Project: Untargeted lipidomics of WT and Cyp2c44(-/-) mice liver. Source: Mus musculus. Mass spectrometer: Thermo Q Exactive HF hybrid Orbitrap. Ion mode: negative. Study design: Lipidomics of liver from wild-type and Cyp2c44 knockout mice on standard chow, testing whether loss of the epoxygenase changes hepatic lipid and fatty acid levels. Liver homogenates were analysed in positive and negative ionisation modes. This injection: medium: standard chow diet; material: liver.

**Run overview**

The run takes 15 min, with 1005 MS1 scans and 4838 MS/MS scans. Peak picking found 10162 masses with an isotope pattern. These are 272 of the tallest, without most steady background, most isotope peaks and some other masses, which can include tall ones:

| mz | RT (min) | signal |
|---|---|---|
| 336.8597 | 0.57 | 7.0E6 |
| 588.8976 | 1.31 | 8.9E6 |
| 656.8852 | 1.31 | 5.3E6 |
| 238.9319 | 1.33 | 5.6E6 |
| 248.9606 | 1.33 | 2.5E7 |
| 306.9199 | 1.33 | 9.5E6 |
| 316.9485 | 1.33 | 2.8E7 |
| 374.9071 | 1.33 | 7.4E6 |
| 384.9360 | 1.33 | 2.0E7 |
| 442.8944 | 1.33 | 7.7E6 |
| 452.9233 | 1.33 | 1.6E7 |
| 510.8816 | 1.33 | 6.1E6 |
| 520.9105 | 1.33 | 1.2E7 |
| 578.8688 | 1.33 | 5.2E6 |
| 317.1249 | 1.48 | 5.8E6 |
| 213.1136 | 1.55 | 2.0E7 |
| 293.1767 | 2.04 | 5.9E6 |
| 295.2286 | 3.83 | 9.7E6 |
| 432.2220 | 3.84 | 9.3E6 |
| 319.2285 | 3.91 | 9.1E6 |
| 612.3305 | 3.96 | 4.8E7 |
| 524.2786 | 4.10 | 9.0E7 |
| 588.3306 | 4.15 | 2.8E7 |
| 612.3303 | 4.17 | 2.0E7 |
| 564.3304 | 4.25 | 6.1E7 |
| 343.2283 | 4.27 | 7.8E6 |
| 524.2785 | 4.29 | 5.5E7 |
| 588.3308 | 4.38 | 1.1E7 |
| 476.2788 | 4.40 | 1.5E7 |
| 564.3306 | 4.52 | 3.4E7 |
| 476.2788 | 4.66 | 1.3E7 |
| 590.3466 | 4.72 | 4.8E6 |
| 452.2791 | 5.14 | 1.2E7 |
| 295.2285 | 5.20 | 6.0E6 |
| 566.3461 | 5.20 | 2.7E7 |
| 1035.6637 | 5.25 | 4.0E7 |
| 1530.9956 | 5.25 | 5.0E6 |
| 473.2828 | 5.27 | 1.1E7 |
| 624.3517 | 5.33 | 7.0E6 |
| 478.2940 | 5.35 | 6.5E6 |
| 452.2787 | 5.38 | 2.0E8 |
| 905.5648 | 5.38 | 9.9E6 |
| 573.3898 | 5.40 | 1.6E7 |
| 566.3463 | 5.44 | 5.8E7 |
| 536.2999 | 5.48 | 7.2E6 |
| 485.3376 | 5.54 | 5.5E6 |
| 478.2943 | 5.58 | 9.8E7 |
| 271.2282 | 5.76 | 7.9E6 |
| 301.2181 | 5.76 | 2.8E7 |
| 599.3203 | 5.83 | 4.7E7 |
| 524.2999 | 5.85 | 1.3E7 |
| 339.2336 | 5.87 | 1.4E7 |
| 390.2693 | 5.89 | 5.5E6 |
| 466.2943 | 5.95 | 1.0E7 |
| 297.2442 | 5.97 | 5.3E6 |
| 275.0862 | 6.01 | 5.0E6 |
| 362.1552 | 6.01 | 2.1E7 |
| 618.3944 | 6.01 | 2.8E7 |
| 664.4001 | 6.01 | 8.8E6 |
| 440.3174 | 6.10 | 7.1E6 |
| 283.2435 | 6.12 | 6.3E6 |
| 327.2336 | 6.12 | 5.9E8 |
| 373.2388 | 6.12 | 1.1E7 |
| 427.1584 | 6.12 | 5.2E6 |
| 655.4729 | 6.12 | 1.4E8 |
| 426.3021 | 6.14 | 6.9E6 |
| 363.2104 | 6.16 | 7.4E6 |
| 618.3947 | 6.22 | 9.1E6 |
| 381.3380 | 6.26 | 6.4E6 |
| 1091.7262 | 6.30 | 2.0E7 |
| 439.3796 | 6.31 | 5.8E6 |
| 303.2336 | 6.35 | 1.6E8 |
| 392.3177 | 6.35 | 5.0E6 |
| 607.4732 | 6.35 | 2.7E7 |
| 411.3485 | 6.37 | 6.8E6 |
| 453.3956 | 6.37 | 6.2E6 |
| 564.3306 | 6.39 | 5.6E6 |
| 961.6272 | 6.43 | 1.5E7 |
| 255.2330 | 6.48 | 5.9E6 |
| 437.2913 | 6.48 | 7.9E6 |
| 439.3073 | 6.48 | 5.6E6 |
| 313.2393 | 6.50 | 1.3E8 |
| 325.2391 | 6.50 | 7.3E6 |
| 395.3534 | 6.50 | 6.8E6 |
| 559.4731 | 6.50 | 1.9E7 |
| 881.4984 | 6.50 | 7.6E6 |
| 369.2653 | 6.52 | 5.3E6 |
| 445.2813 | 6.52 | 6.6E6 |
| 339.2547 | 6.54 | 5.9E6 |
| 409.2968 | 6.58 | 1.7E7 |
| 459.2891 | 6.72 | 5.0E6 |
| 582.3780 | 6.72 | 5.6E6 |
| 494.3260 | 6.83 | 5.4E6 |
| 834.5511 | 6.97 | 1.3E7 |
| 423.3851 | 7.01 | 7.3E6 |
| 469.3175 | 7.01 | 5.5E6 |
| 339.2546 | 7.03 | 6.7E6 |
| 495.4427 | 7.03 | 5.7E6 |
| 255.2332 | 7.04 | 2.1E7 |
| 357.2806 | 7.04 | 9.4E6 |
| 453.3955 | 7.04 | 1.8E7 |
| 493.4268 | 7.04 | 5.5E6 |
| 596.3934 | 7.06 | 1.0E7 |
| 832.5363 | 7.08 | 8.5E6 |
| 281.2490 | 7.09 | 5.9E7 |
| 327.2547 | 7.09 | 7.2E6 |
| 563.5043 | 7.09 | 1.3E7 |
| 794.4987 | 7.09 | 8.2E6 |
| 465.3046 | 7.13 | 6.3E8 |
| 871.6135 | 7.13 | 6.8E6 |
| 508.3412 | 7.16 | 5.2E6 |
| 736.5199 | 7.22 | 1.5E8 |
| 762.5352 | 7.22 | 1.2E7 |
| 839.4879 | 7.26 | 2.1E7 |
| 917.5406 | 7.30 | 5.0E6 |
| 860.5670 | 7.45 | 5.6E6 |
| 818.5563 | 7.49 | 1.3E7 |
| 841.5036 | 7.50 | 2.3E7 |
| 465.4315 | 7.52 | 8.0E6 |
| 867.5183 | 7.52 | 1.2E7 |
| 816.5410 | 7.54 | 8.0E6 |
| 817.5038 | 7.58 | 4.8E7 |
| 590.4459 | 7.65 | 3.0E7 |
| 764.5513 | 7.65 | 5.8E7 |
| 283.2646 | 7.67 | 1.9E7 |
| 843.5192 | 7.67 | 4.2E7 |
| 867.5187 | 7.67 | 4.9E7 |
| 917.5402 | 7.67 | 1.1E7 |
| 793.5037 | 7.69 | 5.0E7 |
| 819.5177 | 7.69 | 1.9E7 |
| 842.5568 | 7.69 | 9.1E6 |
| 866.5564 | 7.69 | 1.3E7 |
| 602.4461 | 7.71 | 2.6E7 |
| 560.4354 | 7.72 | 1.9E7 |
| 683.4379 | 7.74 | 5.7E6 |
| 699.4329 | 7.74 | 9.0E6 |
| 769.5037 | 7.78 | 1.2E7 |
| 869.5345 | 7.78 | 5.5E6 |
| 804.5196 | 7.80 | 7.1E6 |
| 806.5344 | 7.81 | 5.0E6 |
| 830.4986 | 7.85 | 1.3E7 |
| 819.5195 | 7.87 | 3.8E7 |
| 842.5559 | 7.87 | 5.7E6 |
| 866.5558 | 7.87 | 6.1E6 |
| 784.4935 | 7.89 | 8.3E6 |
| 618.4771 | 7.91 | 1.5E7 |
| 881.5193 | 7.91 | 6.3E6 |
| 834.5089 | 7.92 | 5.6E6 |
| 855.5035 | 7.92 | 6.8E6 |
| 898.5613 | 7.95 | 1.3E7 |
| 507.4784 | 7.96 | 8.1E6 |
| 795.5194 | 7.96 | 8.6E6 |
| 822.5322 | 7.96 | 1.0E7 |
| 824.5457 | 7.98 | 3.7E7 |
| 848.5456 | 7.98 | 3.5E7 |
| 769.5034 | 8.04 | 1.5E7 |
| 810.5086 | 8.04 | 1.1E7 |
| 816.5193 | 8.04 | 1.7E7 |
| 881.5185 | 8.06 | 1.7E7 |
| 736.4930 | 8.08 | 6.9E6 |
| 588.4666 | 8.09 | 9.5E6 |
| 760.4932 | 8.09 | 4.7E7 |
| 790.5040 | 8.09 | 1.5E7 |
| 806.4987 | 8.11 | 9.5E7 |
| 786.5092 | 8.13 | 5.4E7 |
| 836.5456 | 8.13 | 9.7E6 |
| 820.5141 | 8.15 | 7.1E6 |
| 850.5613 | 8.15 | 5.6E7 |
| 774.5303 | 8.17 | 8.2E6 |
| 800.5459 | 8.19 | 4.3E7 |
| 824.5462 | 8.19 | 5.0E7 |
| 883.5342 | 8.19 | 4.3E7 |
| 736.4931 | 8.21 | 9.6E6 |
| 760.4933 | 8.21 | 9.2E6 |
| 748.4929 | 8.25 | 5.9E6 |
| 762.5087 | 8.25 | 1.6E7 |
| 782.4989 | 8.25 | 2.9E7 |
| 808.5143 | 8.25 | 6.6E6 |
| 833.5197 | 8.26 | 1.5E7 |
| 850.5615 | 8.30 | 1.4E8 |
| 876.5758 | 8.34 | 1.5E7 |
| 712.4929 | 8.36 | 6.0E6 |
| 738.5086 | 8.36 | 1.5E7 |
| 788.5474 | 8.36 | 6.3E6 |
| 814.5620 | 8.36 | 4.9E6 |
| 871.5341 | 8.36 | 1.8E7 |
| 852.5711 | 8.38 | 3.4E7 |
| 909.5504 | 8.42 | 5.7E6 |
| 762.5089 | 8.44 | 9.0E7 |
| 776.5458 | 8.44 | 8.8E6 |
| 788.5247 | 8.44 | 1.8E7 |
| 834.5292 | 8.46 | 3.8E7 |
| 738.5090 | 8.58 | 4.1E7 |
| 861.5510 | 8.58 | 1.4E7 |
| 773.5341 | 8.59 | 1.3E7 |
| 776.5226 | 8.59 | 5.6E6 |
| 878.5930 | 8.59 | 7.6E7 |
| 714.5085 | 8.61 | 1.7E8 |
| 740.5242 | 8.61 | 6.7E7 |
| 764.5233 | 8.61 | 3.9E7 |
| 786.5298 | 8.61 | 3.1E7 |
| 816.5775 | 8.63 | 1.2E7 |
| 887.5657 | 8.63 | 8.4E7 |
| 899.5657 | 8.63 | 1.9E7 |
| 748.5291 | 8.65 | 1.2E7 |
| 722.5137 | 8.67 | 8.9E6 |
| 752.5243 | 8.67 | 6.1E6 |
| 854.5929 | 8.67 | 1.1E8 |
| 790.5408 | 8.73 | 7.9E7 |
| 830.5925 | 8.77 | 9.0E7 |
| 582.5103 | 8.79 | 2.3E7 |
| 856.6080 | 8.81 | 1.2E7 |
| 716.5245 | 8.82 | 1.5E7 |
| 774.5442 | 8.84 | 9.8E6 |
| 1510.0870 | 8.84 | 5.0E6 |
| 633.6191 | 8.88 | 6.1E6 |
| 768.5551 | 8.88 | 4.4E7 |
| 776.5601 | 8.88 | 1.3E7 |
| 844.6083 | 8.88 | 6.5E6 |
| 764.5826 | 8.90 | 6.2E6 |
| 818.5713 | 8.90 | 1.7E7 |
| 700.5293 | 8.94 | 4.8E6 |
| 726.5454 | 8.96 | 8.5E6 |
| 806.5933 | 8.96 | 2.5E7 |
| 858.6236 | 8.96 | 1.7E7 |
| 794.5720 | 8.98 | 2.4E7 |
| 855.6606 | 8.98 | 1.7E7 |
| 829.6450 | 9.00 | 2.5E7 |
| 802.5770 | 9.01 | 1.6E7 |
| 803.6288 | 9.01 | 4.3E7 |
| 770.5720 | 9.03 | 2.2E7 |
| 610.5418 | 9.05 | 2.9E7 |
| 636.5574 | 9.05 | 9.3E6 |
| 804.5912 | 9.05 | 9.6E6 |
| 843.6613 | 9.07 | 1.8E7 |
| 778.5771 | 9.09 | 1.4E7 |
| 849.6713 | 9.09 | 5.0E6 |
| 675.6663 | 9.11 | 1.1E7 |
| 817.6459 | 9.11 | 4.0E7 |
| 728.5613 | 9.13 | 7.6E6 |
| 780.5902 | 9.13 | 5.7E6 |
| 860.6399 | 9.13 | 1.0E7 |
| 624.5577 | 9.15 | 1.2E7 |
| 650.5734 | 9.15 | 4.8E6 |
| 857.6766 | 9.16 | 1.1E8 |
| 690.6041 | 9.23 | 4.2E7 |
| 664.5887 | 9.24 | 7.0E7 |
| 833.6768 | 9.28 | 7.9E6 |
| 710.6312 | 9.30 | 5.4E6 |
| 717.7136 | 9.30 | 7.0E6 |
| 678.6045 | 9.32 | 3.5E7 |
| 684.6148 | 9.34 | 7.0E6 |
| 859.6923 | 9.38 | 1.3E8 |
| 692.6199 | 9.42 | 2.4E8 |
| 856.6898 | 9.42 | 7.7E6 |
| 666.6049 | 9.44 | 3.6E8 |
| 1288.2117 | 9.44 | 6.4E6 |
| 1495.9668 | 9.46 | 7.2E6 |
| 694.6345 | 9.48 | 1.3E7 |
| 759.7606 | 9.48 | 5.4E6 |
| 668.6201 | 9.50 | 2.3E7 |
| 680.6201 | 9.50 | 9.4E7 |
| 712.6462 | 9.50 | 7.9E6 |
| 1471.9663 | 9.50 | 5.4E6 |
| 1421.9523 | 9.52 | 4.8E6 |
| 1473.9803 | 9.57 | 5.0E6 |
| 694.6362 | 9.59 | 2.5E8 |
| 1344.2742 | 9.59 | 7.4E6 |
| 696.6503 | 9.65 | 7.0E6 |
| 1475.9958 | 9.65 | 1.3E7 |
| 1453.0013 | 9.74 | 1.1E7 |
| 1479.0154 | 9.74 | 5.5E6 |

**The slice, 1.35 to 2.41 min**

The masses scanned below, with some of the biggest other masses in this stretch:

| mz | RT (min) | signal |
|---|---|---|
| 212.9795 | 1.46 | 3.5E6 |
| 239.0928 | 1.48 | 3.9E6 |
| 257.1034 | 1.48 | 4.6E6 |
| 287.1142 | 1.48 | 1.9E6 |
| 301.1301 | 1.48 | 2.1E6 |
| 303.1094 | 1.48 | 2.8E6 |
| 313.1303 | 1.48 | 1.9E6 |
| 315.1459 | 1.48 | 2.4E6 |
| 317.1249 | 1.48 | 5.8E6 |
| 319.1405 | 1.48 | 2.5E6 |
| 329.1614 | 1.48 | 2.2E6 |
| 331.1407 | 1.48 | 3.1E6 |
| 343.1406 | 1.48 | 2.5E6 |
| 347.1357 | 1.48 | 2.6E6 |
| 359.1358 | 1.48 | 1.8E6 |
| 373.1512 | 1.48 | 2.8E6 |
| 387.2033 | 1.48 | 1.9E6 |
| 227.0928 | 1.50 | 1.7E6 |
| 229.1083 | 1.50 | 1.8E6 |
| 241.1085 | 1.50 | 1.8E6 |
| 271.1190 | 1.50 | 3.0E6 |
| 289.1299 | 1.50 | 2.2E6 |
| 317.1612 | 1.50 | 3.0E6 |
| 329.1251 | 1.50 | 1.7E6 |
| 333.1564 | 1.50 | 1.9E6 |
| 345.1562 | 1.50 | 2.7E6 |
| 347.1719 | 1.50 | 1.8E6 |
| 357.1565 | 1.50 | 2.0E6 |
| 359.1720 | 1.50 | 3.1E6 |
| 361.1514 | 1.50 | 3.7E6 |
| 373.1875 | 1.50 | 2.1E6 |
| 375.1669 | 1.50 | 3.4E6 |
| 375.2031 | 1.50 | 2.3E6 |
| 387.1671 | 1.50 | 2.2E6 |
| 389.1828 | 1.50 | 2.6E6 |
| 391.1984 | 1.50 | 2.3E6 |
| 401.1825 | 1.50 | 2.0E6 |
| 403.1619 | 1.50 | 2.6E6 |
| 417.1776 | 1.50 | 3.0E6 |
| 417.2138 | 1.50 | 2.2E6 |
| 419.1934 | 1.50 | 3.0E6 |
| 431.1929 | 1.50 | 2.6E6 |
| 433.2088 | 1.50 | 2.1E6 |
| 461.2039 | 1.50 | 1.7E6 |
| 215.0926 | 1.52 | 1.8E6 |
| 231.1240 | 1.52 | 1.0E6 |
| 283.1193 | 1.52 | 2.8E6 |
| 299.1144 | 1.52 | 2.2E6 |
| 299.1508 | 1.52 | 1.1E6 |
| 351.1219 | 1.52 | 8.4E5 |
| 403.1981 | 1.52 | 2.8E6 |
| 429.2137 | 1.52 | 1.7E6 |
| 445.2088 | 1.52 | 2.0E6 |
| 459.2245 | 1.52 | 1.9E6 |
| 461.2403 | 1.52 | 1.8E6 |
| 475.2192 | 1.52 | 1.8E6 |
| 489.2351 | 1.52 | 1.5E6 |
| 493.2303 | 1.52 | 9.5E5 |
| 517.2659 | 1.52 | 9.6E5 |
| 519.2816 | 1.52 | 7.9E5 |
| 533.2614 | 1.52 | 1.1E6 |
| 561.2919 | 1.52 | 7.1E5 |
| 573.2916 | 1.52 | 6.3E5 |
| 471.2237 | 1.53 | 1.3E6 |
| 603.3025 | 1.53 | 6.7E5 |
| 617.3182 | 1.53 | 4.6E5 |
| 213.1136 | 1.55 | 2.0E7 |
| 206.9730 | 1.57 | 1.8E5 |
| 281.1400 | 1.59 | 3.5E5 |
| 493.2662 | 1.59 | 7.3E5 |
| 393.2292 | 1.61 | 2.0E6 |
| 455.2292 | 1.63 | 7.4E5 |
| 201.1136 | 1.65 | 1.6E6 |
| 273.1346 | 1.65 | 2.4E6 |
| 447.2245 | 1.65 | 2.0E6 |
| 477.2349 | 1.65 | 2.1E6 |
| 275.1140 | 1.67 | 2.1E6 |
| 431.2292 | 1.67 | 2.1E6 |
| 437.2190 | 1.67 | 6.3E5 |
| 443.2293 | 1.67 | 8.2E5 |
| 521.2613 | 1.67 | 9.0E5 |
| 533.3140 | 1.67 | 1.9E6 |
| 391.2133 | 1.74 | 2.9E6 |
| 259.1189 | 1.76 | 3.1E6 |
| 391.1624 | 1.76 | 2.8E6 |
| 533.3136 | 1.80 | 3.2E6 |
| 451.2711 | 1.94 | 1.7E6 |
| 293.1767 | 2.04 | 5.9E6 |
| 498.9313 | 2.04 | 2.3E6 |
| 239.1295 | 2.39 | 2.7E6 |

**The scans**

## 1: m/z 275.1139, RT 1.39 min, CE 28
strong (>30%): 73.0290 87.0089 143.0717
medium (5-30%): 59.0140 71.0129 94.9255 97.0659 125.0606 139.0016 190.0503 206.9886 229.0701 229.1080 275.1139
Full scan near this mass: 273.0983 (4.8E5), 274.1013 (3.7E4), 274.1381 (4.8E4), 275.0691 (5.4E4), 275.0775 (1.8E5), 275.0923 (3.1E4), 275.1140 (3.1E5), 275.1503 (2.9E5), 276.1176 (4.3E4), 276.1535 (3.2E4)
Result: The ion is C12H19O7-.
Fragment ions: 59.0140 C2H3O2- | 73.0290 C3H5O2- | 87.0089 C3H3O3- | 97.0659 C6H9O- | 125.0606 C7H9O2- | 143.0717 C7H11O3- | 229.1080 C11H17O5- | 275.1139 C12H19O7- (precursor)

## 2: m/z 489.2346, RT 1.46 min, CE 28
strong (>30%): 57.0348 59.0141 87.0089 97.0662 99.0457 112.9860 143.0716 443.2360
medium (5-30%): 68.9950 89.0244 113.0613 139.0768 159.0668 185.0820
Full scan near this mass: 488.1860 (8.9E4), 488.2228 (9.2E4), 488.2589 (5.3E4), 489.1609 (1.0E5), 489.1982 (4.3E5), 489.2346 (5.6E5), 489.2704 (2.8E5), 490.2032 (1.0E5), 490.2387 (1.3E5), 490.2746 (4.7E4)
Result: The ion is C23H37O11-.
Fragment ions: 57.0348 C3H5O- | 59.0141 C2H3O2- | 87.0089 C3H3O3- | 89.0244 C3H5O3- | 97.0662 C6H9O- | 99.0457 C5H7O2- | 113.0613 C6H9O2- | 139.0768 C8H11O2- | 143.0716 C7H11O3- | 159.0668 C7H11O4- | 185.0820 C9H13O4-

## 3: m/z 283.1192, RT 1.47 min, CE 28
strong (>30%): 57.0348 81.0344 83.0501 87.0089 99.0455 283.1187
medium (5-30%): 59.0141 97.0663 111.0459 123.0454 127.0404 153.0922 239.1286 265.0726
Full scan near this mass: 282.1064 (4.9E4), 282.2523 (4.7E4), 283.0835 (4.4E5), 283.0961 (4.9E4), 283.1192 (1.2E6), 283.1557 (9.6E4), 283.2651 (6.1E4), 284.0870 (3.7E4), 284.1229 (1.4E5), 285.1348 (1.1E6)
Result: The ion is C14H19O6-.
Fragment ions: 57.0348 C3H5O- | 59.0141 C2H3O2- | 81.0344 C5H5O- | 83.0501 C5H7O- | 87.0089 C3H3O3- | 97.0663 C6H9O- | 99.0455 C5H7O2- | 111.0459 C6H7O2- | 123.0454 C7H7O2- | 127.0404 C6H7O3- | 153.0922 C9H13O2- | 239.1286 C13H19O4- | 283.1187 C14H19O6- (precursor)

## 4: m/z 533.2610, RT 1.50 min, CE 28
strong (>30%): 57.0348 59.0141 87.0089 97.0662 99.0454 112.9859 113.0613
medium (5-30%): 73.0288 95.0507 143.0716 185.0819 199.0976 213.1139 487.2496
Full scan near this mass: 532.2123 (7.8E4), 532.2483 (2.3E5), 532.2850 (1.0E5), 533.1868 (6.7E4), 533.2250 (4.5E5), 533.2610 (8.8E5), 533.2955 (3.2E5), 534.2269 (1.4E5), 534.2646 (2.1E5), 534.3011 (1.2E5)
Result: The ion is C25H41O12-. This scan alone may not settle the call. The spectrum may be mixed.
Fragment ions: 57.0348 C3H5O- | 59.0141 C2H3O2- | 73.0288 C3H5O2- | 87.0089 C3H3O3- | 95.0507 C6H7O- | 97.0662 C6H9O- | 99.0454 C5H7O2- | 113.0613 C6H9O2- | 143.0716 C7H11O3- | 185.0819 C9H13O4- | 199.0976 C10H15O4- | 213.1139 C11H17O4-

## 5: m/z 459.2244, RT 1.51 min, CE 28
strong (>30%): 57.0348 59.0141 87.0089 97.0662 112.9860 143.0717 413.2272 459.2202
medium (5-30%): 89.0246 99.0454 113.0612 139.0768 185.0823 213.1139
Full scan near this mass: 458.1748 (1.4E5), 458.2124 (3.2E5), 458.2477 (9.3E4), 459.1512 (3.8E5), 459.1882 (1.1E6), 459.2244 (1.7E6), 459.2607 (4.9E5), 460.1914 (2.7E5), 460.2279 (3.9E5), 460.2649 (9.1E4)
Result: Fragments with one fitting formula: 143.0717 C7H11O3-, 139.0768 C8H11O2-, 113.0612 C6H9O2-, 99.0454 C5H7O2-, 97.0662 C6H9O-, 89.0246 C3H5O3-, 87.0089 C3H3O3-, 59.0141 C2H3O2-, 57.0348 C3H5O-. Possible markers: 89.0246 (lactate). The spectrum may be mixed.

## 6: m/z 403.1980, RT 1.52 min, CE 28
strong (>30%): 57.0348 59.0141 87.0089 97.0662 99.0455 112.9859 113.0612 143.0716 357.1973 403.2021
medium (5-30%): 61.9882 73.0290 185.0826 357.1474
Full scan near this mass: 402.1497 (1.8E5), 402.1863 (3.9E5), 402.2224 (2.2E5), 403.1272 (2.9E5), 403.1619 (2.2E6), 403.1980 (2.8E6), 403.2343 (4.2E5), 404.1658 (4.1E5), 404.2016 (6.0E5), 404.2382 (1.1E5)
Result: Fragments with one fitting formula: 143.0716 C7H11O3-, 113.0612 C6H9O2-, 99.0455 C5H7O2-, 97.0662 C6H9O-, 87.0089 C3H3O3-, 59.0141 C2H3O2-, 57.0348 C3H5O-. The spectrum may be mixed.

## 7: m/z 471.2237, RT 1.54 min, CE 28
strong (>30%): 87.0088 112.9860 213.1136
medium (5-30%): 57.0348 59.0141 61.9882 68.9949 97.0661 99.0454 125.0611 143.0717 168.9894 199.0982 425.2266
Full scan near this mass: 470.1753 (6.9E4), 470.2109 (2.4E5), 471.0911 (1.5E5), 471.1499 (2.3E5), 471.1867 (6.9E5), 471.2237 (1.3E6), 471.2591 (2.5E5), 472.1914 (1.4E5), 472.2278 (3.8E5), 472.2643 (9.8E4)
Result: The ion is C23H35O10-. Another ion of the same compound would help confirm this.
Fragment ions: 57.0348 C3H5O- | 59.0141 C2H3O2- | 87.0088 C3H3O3- | 97.0661 C6H9O- | 99.0454 C5H7O2- | 125.0611 C7H9O2- | 143.0717 C7H11O3- | 199.0982 C10H15O4- | 213.1136 C11H17O4-

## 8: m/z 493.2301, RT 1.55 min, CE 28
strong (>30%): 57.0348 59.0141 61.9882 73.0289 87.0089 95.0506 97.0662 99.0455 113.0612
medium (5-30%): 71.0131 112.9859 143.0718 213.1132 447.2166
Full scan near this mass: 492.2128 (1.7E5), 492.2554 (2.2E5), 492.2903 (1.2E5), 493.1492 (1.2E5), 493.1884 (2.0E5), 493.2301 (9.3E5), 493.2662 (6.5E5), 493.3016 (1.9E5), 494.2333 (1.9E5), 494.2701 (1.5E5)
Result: The ion is C22H37O12-. The spectrum may be mixed.
Fragment ions: 57.0348 C3H5O- | 59.0141 C2H3O2- | 71.0131 C3H3O2- | 73.0289 C3H5O2- | 87.0089 C3H3O3- | 95.0506 C6H7O- | 97.0662 C6H9O- | 99.0455 C5H7O2- | 113.0612 C6H9O2- | 143.0718 C7H11O3- | 213.1132 C11H17O4-

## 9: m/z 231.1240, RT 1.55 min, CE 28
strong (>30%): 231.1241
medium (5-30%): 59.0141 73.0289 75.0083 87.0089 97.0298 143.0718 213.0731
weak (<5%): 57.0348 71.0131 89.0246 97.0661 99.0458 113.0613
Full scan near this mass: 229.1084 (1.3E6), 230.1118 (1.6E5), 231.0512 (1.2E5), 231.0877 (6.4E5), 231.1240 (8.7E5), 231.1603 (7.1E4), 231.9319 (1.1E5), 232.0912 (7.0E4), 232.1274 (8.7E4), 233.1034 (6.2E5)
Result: The ion is C11H19O5-.
Fragment ions: 57.0348 C3H5O- | 59.0141 C2H3O2- | 71.0131 C3H3O2- | 73.0289 C3H5O2- | 75.0083 C2H3O3- | 87.0089 C3H3O3- | 89.0246 C3H5O3- | 97.0298 C5H5O2- | 97.0661 C6H9O- | 99.0458 C5H7O2- | 113.0613 C6H9O2- | 143.0718 C7H11O3- | 231.1241 C11H19O5- (precursor)

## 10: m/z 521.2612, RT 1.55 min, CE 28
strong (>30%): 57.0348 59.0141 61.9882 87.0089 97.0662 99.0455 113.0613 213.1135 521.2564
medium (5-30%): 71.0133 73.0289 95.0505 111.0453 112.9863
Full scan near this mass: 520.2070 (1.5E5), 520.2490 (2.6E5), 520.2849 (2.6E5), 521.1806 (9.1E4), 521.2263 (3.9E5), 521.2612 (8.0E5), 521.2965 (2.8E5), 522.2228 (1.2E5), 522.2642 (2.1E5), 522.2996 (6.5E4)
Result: Best ion formula, uncertain: C24H41O12-. Another ion of the same compound would help confirm this.
Fragment ions: 57.0348 C3H5O- | 59.0141 C2H3O2- | 71.0133 C3H3O2- | 73.0289 C3H5O2- | 87.0089 C3H3O3- | 95.0505 C6H7O- | 97.0662 C6H9O- | 99.0455 C5H7O2- | 111.0453 C6H7O2- | 113.0613 C6H9O2- | 213.1135 C11H17O4- | 521.2564 C24H41O12- (precursor)

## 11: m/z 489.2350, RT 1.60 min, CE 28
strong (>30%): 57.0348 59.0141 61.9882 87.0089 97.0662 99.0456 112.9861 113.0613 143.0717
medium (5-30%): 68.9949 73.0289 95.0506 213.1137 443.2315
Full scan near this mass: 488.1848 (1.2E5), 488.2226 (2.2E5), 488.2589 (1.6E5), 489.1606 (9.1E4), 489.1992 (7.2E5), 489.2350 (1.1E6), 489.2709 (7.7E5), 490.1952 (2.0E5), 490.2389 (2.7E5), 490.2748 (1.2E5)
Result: The ion is C23H37O11-.
Fragment ions: 57.0348 C3H5O- | 59.0141 C2H3O2- | 73.0289 C3H5O2- | 87.0089 C3H3O3- | 95.0506 C6H7O- | 97.0662 C6H9O- | 99.0456 C5H7O2- | 113.0613 C6H9O2- | 143.0717 C7H11O3- | 213.1137 C11H17O4-

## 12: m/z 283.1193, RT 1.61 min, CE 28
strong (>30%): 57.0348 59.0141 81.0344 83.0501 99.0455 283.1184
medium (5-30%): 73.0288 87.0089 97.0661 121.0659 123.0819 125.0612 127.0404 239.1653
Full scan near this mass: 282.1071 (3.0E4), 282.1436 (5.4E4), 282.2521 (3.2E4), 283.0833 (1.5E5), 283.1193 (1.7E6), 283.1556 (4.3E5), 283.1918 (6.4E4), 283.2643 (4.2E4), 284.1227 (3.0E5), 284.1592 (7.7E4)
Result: Likely formula C14H20O6 ([M-H]-, ion C14H19O6-).
Fragment ions: 57.0348 C3H5O- | 59.0141 C2H3O2- | 73.0288 C3H5O2- | 81.0344 C5H5O- | 83.0501 C5H7O- | 87.0089 C3H3O3- | 97.0661 C6H9O- | 99.0455 C5H7O2- | 121.0659 C8H9O- | 123.0819 C8H11O- | 125.0612 C7H9O2- | 127.0404 C6H7O3- | 283.1184 C14H19O6- (precursor)

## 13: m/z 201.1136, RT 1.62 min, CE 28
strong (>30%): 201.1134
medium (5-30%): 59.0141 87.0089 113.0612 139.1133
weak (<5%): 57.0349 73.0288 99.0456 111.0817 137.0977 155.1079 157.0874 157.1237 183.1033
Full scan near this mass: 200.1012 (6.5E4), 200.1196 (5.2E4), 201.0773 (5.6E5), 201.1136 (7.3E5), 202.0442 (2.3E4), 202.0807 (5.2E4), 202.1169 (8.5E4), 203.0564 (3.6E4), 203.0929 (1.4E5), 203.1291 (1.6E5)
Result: The ion is C10H17O4-.
Fragment ions: 57.0349 C3H5O- | 59.0141 C2H3O2- | 73.0288 C3H5O2- | 87.0089 C3H3O3- | 99.0456 C5H7O2- | 111.0817 C7H11O- | 113.0612 C6H9O2- | 137.0977 C9H13O- | 139.1133 C9H15O- | 155.1079 C9H15O2- | 157.0874 C8H13O3- | 157.1237 C9H17O2- | 183.1033 C10H15O3- | 201.1134 C10H17O4- (precursor)

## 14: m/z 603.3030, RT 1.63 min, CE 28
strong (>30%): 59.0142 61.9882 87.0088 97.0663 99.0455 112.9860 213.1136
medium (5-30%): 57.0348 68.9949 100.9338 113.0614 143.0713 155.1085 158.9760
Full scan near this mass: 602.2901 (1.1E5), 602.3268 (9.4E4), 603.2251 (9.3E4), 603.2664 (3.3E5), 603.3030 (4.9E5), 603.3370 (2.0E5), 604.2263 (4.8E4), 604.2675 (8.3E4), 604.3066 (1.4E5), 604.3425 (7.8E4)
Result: Fragments with one fitting formula: 155.1085 C9H15O2-, 143.0713 C7H11O3-, 113.0614 C6H9O2-, 99.0455 C5H7O2-, 97.0663 C6H9O-, 87.0088 C3H3O3-, 59.0142 C2H3O2-, 57.0348 C3H5O-. The spectrum may be mixed.

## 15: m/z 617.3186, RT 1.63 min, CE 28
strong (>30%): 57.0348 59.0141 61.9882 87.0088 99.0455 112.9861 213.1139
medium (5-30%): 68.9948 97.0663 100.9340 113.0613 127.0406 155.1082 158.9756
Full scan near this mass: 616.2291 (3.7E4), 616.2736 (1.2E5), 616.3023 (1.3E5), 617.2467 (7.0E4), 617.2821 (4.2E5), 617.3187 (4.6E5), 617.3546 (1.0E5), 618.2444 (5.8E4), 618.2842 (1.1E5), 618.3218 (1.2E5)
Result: Fragments with one fitting formula: 155.1082 C9H15O2-, 127.0406 C6H7O3-, 113.0613 C6H9O2-, 99.0455 C5H7O2-, 97.0663 C6H9O-, 87.0088 C3H3O3-, 59.0141 C2H3O2-, 57.0348 C3H5O-. The spectrum may be mixed.

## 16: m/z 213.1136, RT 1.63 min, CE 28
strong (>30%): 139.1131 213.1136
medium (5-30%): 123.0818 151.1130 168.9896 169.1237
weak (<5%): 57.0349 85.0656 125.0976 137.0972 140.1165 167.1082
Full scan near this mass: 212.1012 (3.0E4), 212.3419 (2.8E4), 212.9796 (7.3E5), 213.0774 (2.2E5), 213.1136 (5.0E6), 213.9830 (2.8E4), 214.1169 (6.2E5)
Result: The ion is C11H17O4-.
Fragment ions: 57.0349 C3H5O- | 85.0656 C5H9O- | 123.0818 C8H11O- | 125.0976 C8H13O- | 139.1131 C9H15O- | 151.1130 C10H15O- | 167.1082 C10H15O2- | 169.1237 C10H17O2- | 213.1136 C11H17O4- (precursor)

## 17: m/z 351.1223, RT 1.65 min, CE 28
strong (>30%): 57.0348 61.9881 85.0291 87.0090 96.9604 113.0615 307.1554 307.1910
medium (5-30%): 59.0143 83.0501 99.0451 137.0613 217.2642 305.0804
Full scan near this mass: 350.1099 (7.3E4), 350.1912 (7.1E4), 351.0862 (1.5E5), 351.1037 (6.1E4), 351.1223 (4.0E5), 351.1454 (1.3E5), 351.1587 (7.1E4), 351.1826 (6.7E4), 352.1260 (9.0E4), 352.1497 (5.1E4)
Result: Fragments with one fitting formula: 137.0613 C8H9O2-, 113.0615 C6H9O2-, 99.0451 C5H7O2-, 87.0090 C3H3O3-, 85.0291 C4H5O2-, 83.0501 C5H7O-, 59.0143 C2H3O2-, 57.0348 C3H5O-. The spectrum may be mixed.

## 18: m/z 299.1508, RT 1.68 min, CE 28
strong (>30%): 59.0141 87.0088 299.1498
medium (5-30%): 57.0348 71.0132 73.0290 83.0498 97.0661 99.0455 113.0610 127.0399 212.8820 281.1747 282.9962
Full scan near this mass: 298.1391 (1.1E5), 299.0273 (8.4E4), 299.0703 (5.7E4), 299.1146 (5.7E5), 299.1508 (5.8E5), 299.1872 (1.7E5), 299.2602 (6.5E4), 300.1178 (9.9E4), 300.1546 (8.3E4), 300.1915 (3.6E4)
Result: Best ion formula, uncertain: C15H23O6-. Another ion of the same compound would help confirm this. The spectrum may be mixed.
Fragment ions: 57.0348 C3H5O- | 59.0141 C2H3O2- | 71.0132 C3H3O2- | 73.0290 C3H5O2- | 83.0498 C5H7O- | 87.0088 C3H3O3- | 97.0661 C6H9O- | 99.0455 C5H7O2- | 113.0610 C6H9O2- | 127.0399 C6H7O3- | 299.1498 C15H23O6- (precursor)

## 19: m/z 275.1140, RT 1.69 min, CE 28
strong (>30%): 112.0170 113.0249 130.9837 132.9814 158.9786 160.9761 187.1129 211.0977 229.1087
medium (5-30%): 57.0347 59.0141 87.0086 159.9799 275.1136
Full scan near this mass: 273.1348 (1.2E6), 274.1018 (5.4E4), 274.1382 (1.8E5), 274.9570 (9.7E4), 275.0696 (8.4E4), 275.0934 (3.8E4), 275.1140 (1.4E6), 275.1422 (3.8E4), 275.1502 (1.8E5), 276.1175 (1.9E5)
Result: The ion is C12H19O7-.
Fragment ions: 57.0347 C3H5O- | 59.0141 C2H3O2- | 87.0086 C3H3O3- | 112.0170 C5H4O3-• | 113.0249 C5H5O3- | 211.0977 C11H15O4- | 229.1087 C11H17O5- | 275.1136 C12H19O7- (precursor)

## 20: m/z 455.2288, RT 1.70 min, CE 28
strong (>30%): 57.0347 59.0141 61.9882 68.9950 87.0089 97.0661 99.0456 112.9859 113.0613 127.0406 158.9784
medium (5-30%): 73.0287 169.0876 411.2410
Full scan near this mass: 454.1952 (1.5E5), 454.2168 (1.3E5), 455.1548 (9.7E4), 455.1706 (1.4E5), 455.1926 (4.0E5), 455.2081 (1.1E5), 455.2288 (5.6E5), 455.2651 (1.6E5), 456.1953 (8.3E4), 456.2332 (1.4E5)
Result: Best ion formula, uncertain: C23H35O9-. Another ion of the same compound would help confirm this. The spectrum may be mixed.
Fragment ions: 57.0347 C3H5O- | 59.0141 C2H3O2- | 73.0287 C3H5O2- | 87.0089 C3H3O3- | 97.0661 C6H9O- | 99.0456 C5H7O2- | 113.0613 C6H9O2- | 127.0406 C6H7O3- | 169.0876 C9H13O3- | 411.2410 C22H35O7-

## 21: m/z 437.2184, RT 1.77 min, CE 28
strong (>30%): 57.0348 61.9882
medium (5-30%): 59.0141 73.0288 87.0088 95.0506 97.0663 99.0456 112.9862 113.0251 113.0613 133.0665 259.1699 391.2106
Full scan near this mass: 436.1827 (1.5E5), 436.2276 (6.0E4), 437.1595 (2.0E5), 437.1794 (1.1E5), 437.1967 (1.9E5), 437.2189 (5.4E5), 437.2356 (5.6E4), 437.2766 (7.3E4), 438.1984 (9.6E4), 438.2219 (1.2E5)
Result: The ion is C23H33O8-. The spectrum may be mixed.
Fragment ions: 57.0348 C3H5O- | 59.0141 C2H3O2- | 73.0288 C3H5O2- | 87.0088 C3H3O3- | 95.0506 C6H7O- | 97.0663 C6H9O- | 99.0456 C5H7O2- | 113.0251 C5H5O3- | 113.0613 C6H9O2- | 133.0665 C9H9O- | 259.1699 C17H23O2-

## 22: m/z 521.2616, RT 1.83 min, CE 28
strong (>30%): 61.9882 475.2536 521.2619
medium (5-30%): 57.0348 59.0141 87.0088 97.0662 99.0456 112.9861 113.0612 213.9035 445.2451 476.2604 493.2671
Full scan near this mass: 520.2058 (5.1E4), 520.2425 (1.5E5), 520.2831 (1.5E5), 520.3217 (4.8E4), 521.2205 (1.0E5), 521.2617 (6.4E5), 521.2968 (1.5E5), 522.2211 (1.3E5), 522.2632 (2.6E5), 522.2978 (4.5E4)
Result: Best ion formula, uncertain: C24H41O12-. Another ion of the same compound would help confirm this.

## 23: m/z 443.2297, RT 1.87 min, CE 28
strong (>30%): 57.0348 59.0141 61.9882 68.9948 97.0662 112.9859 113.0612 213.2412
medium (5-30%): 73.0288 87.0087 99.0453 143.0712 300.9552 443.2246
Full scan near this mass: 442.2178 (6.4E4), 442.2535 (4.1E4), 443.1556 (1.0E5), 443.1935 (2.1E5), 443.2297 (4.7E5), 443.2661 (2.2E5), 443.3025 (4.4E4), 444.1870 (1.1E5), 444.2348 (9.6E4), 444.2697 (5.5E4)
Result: Best ion formula, uncertain: C22H35O9-. The spectrum may be mixed.
Fragment ions: 57.0348 C3H5O- | 59.0141 C2H3O2- | 73.0288 C3H5O2- | 87.0087 C3H3O3- | 97.0662 C6H9O- | 99.0453 C5H7O2- | 113.0612 C6H9O2- | 143.0712 C7H11O3- | 443.2246 C22H35O9- (precursor)

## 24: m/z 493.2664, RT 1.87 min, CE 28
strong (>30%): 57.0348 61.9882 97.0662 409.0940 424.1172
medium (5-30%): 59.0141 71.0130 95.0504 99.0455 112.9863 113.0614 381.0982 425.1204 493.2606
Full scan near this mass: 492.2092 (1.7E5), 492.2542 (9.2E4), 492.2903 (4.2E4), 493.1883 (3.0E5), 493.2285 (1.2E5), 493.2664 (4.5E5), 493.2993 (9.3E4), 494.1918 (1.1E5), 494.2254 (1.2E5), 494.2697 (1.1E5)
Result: Fragments with one fitting formula: 113.0614 C6H9O2-, 99.0455 C5H7O2-, 97.0662 C6H9O-, 95.0504 C6H7O-, 59.0141 C2H3O2-, 57.0348 C3H5O-. The spectrum may be mixed.

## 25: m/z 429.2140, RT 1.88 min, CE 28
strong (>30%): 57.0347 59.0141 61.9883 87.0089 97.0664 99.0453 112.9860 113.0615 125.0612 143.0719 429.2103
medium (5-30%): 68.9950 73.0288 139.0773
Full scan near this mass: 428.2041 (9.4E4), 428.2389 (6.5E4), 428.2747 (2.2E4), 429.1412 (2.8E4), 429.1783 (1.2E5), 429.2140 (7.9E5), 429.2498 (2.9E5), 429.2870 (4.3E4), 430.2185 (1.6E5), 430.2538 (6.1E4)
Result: This mass peaks at the same time as that of scan 2, and together they fit one molecule, C21H34O9, as [M+CH3COO]- there and [M-H]- here. Without that clue: Fragments with one fitting formula: 143.0719 C7H11O3-, 139.0773 C8H11O2-, 125.0612 C7H9O2-, 113.0615 C6H9O2-, 99.0453 C5H7O2-, 97.0664 C6H9O-, 87.0089 C3H3O3-, 59.0141 C2H3O2-, 57.0347 C3H5O-.

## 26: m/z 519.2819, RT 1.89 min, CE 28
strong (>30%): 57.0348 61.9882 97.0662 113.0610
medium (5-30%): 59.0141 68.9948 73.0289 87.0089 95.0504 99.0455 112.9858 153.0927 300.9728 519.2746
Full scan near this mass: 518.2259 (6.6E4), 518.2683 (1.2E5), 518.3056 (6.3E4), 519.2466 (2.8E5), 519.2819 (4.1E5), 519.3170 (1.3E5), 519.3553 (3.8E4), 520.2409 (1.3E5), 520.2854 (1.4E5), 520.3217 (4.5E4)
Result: Fragments with one fitting formula: 153.0927 C9H13O2-, 113.0610 C6H9O2-, 99.0455 C5H7O2-, 97.0662 C6H9O-, 95.0504 C6H7O-, 87.0089 C3H3O3-, 59.0141 C2H3O2-, 57.0348 C3H5O-. The spectrum may be mixed.

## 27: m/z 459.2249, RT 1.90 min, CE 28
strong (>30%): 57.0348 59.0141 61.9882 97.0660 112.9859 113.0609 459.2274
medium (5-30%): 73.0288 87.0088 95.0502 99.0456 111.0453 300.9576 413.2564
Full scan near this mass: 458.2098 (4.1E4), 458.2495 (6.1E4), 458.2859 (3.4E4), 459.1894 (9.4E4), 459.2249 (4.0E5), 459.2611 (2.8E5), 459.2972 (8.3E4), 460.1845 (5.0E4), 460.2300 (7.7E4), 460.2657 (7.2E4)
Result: Formula candidates: C23H31N4O6-, score 0.24. Fragments with one fitting formula: 113.0609 C6H9O2-, 111.0453 C6H7O2-, 99.0456 C5H7O2-, 97.0660 C6H9O-, 95.0502 C6H7O-, 87.0088 C3H3O3-, 59.0141 C2H3O2-, 57.0348 C3H5O-. The spectrum may be mixed.

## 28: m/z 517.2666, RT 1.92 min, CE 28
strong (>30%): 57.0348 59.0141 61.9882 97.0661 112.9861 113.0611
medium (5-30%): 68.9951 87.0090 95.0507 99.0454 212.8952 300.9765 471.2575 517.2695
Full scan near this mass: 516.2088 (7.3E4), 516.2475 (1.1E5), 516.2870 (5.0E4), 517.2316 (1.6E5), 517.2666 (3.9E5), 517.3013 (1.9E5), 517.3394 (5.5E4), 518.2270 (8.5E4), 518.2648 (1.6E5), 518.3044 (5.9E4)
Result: Best ion formula, uncertain: C25H41O11-. The spectrum may be mixed.
Fragment ions: 57.0348 C3H5O- | 59.0141 C2H3O2- | 87.0090 C3H3O3- | 95.0507 C6H7O- | 97.0661 C6H9O- | 99.0454 C5H7O2- | 113.0611 C6H9O2- | 517.2695 C25H41O11- (precursor)

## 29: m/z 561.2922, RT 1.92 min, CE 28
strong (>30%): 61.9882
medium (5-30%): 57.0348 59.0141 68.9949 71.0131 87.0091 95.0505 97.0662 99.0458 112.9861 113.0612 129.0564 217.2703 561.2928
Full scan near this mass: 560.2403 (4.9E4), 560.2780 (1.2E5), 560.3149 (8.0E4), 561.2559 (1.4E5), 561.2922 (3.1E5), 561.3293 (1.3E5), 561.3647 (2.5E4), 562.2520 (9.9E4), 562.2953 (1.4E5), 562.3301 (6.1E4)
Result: Fragments with one fitting formula: 129.0564 C6H9O3-, 113.0612 C6H9O2-, 99.0458 C5H7O2-, 97.0662 C6H9O-, 95.0505 C6H7O-, 87.0091 C3H3O3-, 59.0141 C2H3O2-, 57.0348 C3H5O-. The spectrum may be mixed.

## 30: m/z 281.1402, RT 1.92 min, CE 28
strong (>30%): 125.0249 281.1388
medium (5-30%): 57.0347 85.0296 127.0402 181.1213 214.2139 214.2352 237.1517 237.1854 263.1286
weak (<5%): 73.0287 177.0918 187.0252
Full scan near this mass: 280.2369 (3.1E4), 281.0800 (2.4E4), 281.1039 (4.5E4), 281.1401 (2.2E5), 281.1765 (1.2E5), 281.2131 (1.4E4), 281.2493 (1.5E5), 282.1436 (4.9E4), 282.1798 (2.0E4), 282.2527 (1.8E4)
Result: The ion is C15H21O5-. Another ion of the same compound would help confirm this.
Fragment ions: 57.0347 C3H5O- | 73.0287 C3H5O2- | 85.0296 C4H5O2- | 125.0249 C6H5O3- | 127.0402 C6H7O3- | 177.0918 C11H13O2- | 263.1286 C15H19O4- | 281.1388 C15H21O5- (precursor)

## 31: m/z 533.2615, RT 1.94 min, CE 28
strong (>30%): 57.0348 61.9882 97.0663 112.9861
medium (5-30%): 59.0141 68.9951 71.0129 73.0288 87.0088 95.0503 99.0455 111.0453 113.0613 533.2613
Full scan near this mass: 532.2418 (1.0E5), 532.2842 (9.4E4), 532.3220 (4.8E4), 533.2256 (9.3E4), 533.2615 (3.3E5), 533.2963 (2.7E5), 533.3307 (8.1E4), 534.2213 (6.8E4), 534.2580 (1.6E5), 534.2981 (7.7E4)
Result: Best ion formula, uncertain: C25H41O12-. Another ion of the same compound would help confirm this. The spectrum may be mixed.
Fragment ions: 57.0348 C3H5O- | 59.0141 C2H3O2- | 73.0288 C3H5O2- | 87.0088 C3H3O3- | 95.0503 C6H7O- | 97.0663 C6H9O- | 99.0455 C5H7O2- | 111.0453 C6H7O2- | 113.0613 C6H9O2- | 533.2613 C25H41O12- (precursor)

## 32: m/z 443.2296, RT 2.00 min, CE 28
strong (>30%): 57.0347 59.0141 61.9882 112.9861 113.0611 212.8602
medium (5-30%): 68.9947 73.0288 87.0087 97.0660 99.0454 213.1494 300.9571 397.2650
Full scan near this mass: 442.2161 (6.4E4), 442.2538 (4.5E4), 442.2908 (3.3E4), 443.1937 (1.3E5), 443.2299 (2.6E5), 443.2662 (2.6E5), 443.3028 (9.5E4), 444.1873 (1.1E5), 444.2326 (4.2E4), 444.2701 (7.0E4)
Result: Best ion formula, uncertain: C22H35O9-. The spectrum may be mixed.
Fragment ions: 57.0347 C3H5O- | 59.0141 C2H3O2- | 73.0288 C3H5O2- | 87.0087 C3H3O3- | 97.0660 C6H9O- | 99.0454 C5H7O2- | 113.0611 C6H9O2- | 213.1494 C12H21O3-

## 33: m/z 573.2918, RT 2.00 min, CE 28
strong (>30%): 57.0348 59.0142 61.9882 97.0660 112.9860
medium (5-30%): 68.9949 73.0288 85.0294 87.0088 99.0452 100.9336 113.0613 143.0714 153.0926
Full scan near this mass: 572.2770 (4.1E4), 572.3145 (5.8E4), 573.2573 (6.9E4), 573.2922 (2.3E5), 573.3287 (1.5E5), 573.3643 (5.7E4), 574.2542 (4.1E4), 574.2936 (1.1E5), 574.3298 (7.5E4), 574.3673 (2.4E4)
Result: Best ion formula, uncertain: C28H45O12-. Another ion of the same compound would help confirm this. The spectrum may be mixed.
Fragment ions: 57.0348 C3H5O- | 59.0142 C2H3O2- | 73.0288 C3H5O2- | 85.0294 C4H5O2- | 87.0088 C3H3O3- | 97.0660 C6H9O- | 99.0452 C5H7O2- | 113.0613 C6H9O2- | 143.0714 C7H11O3- | 153.0926 C9H13O2-

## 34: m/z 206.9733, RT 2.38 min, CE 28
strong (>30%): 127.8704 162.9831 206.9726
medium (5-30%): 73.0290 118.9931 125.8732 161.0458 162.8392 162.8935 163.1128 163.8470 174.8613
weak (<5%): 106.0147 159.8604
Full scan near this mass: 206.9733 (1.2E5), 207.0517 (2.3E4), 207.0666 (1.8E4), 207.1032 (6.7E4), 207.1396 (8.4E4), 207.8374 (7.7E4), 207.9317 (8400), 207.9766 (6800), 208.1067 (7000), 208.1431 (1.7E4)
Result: Likely inorganic or metal-containing ion. The spectrum may be mixed.

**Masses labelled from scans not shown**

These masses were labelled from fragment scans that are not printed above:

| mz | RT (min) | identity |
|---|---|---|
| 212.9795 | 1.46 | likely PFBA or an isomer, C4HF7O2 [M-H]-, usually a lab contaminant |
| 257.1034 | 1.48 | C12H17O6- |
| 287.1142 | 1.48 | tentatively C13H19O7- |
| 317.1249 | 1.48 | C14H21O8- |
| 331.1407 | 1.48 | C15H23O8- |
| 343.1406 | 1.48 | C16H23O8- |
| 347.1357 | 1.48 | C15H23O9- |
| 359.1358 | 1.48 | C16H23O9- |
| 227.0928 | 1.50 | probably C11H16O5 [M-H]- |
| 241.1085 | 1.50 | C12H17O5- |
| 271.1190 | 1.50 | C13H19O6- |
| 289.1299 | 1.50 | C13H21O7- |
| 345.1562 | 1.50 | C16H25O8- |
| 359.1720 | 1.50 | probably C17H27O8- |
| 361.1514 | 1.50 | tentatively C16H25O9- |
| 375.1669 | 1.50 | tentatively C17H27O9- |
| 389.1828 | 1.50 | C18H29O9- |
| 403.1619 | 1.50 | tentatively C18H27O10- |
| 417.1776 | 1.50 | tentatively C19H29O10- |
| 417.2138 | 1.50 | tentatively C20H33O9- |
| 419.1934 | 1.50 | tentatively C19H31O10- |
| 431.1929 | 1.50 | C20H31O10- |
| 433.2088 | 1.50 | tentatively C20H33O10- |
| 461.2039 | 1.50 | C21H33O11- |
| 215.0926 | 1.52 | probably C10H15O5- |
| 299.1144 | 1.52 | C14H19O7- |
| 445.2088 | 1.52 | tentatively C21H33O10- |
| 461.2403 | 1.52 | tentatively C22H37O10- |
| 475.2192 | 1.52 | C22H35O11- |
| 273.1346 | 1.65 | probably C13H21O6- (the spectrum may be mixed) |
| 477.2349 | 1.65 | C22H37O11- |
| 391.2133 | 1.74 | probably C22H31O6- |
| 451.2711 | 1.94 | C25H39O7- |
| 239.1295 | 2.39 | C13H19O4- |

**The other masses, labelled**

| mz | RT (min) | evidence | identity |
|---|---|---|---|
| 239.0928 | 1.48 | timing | probably [M-H-H2O]- of the molecule that gives 257.1034 (C12H18O6) |
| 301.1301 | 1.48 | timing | probably [M-H]- of the molecule that gives 347.1357 (C14H22O7) |
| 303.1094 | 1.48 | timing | probably [M+HCOO]- of the molecule that gives 257.1034 (C12H18O6) |
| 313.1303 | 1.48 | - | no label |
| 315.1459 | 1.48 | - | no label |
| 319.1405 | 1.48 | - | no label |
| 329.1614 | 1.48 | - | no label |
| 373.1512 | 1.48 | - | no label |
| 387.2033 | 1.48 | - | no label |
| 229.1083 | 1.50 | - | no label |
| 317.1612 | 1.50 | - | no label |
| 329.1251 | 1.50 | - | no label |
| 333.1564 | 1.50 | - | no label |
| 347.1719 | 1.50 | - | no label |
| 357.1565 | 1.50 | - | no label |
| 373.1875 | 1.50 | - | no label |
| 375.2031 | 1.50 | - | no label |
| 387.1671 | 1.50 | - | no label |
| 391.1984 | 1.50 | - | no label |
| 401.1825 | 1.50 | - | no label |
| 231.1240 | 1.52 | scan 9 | C11H19O5- |
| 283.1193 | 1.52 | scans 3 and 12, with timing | probably [M-H-H2O]- of the molecule that gives 347.1357 (C14H22O7) |
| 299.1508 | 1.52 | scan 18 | tentatively C15H23O6- (the spectrum may be mixed) |
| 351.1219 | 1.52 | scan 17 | no label |
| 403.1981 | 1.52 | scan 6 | no label |
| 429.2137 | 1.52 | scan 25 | no label |
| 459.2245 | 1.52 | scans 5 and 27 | no label |
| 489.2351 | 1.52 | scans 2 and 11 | C23H37O11- |
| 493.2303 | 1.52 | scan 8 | C22H37O12- (the spectrum may be mixed) |
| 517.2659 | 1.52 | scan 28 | tentatively C25H41O11- (the spectrum may be mixed) |
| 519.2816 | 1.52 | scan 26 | no label |
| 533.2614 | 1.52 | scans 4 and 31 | probably C25H41O12- (the spectrum may be mixed) |
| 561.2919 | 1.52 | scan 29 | no label |
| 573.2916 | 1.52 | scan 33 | tentatively C28H45O12- (the spectrum may be mixed) |
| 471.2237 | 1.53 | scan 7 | probably C23H35O10- |
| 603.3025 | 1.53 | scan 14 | no label |
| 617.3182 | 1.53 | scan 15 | no label |
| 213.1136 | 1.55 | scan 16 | C11H17O4- |
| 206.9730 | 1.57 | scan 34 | probably an inorganic or metal-containing ion |
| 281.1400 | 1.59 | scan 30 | probably C15H21O5- |
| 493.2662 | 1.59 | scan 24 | no label |
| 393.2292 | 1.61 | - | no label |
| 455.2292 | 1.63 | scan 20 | tentatively C23H35O9- (the spectrum may be mixed) |
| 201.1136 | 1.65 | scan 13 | C10H17O4- |
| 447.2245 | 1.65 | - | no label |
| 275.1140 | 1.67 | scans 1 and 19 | C12H19O7- |
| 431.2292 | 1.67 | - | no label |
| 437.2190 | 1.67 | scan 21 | C23H33O8- (the spectrum may be mixed) |
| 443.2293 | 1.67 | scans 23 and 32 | tentatively C22H35O9- (the spectrum may be mixed) |
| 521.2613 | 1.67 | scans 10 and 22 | tentatively C24H41O12- |
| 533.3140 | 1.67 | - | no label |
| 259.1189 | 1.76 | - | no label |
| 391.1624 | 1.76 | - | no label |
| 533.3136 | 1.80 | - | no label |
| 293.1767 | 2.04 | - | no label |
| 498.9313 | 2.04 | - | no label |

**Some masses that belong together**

- At 1.48 min, 3 masses probably come from one molecule, C12H18O6: 257.1034 [M-H]-, 303.1094 [M+HCOO]- and 239.0928 [M-H-H2O]-.
- At 1.48 min, 3 masses probably come from one molecule, C14H22O7: 347.1357 [M+HCOO]-, 301.1301 [M-H]- and 283.1193 [M-H-H2O]-.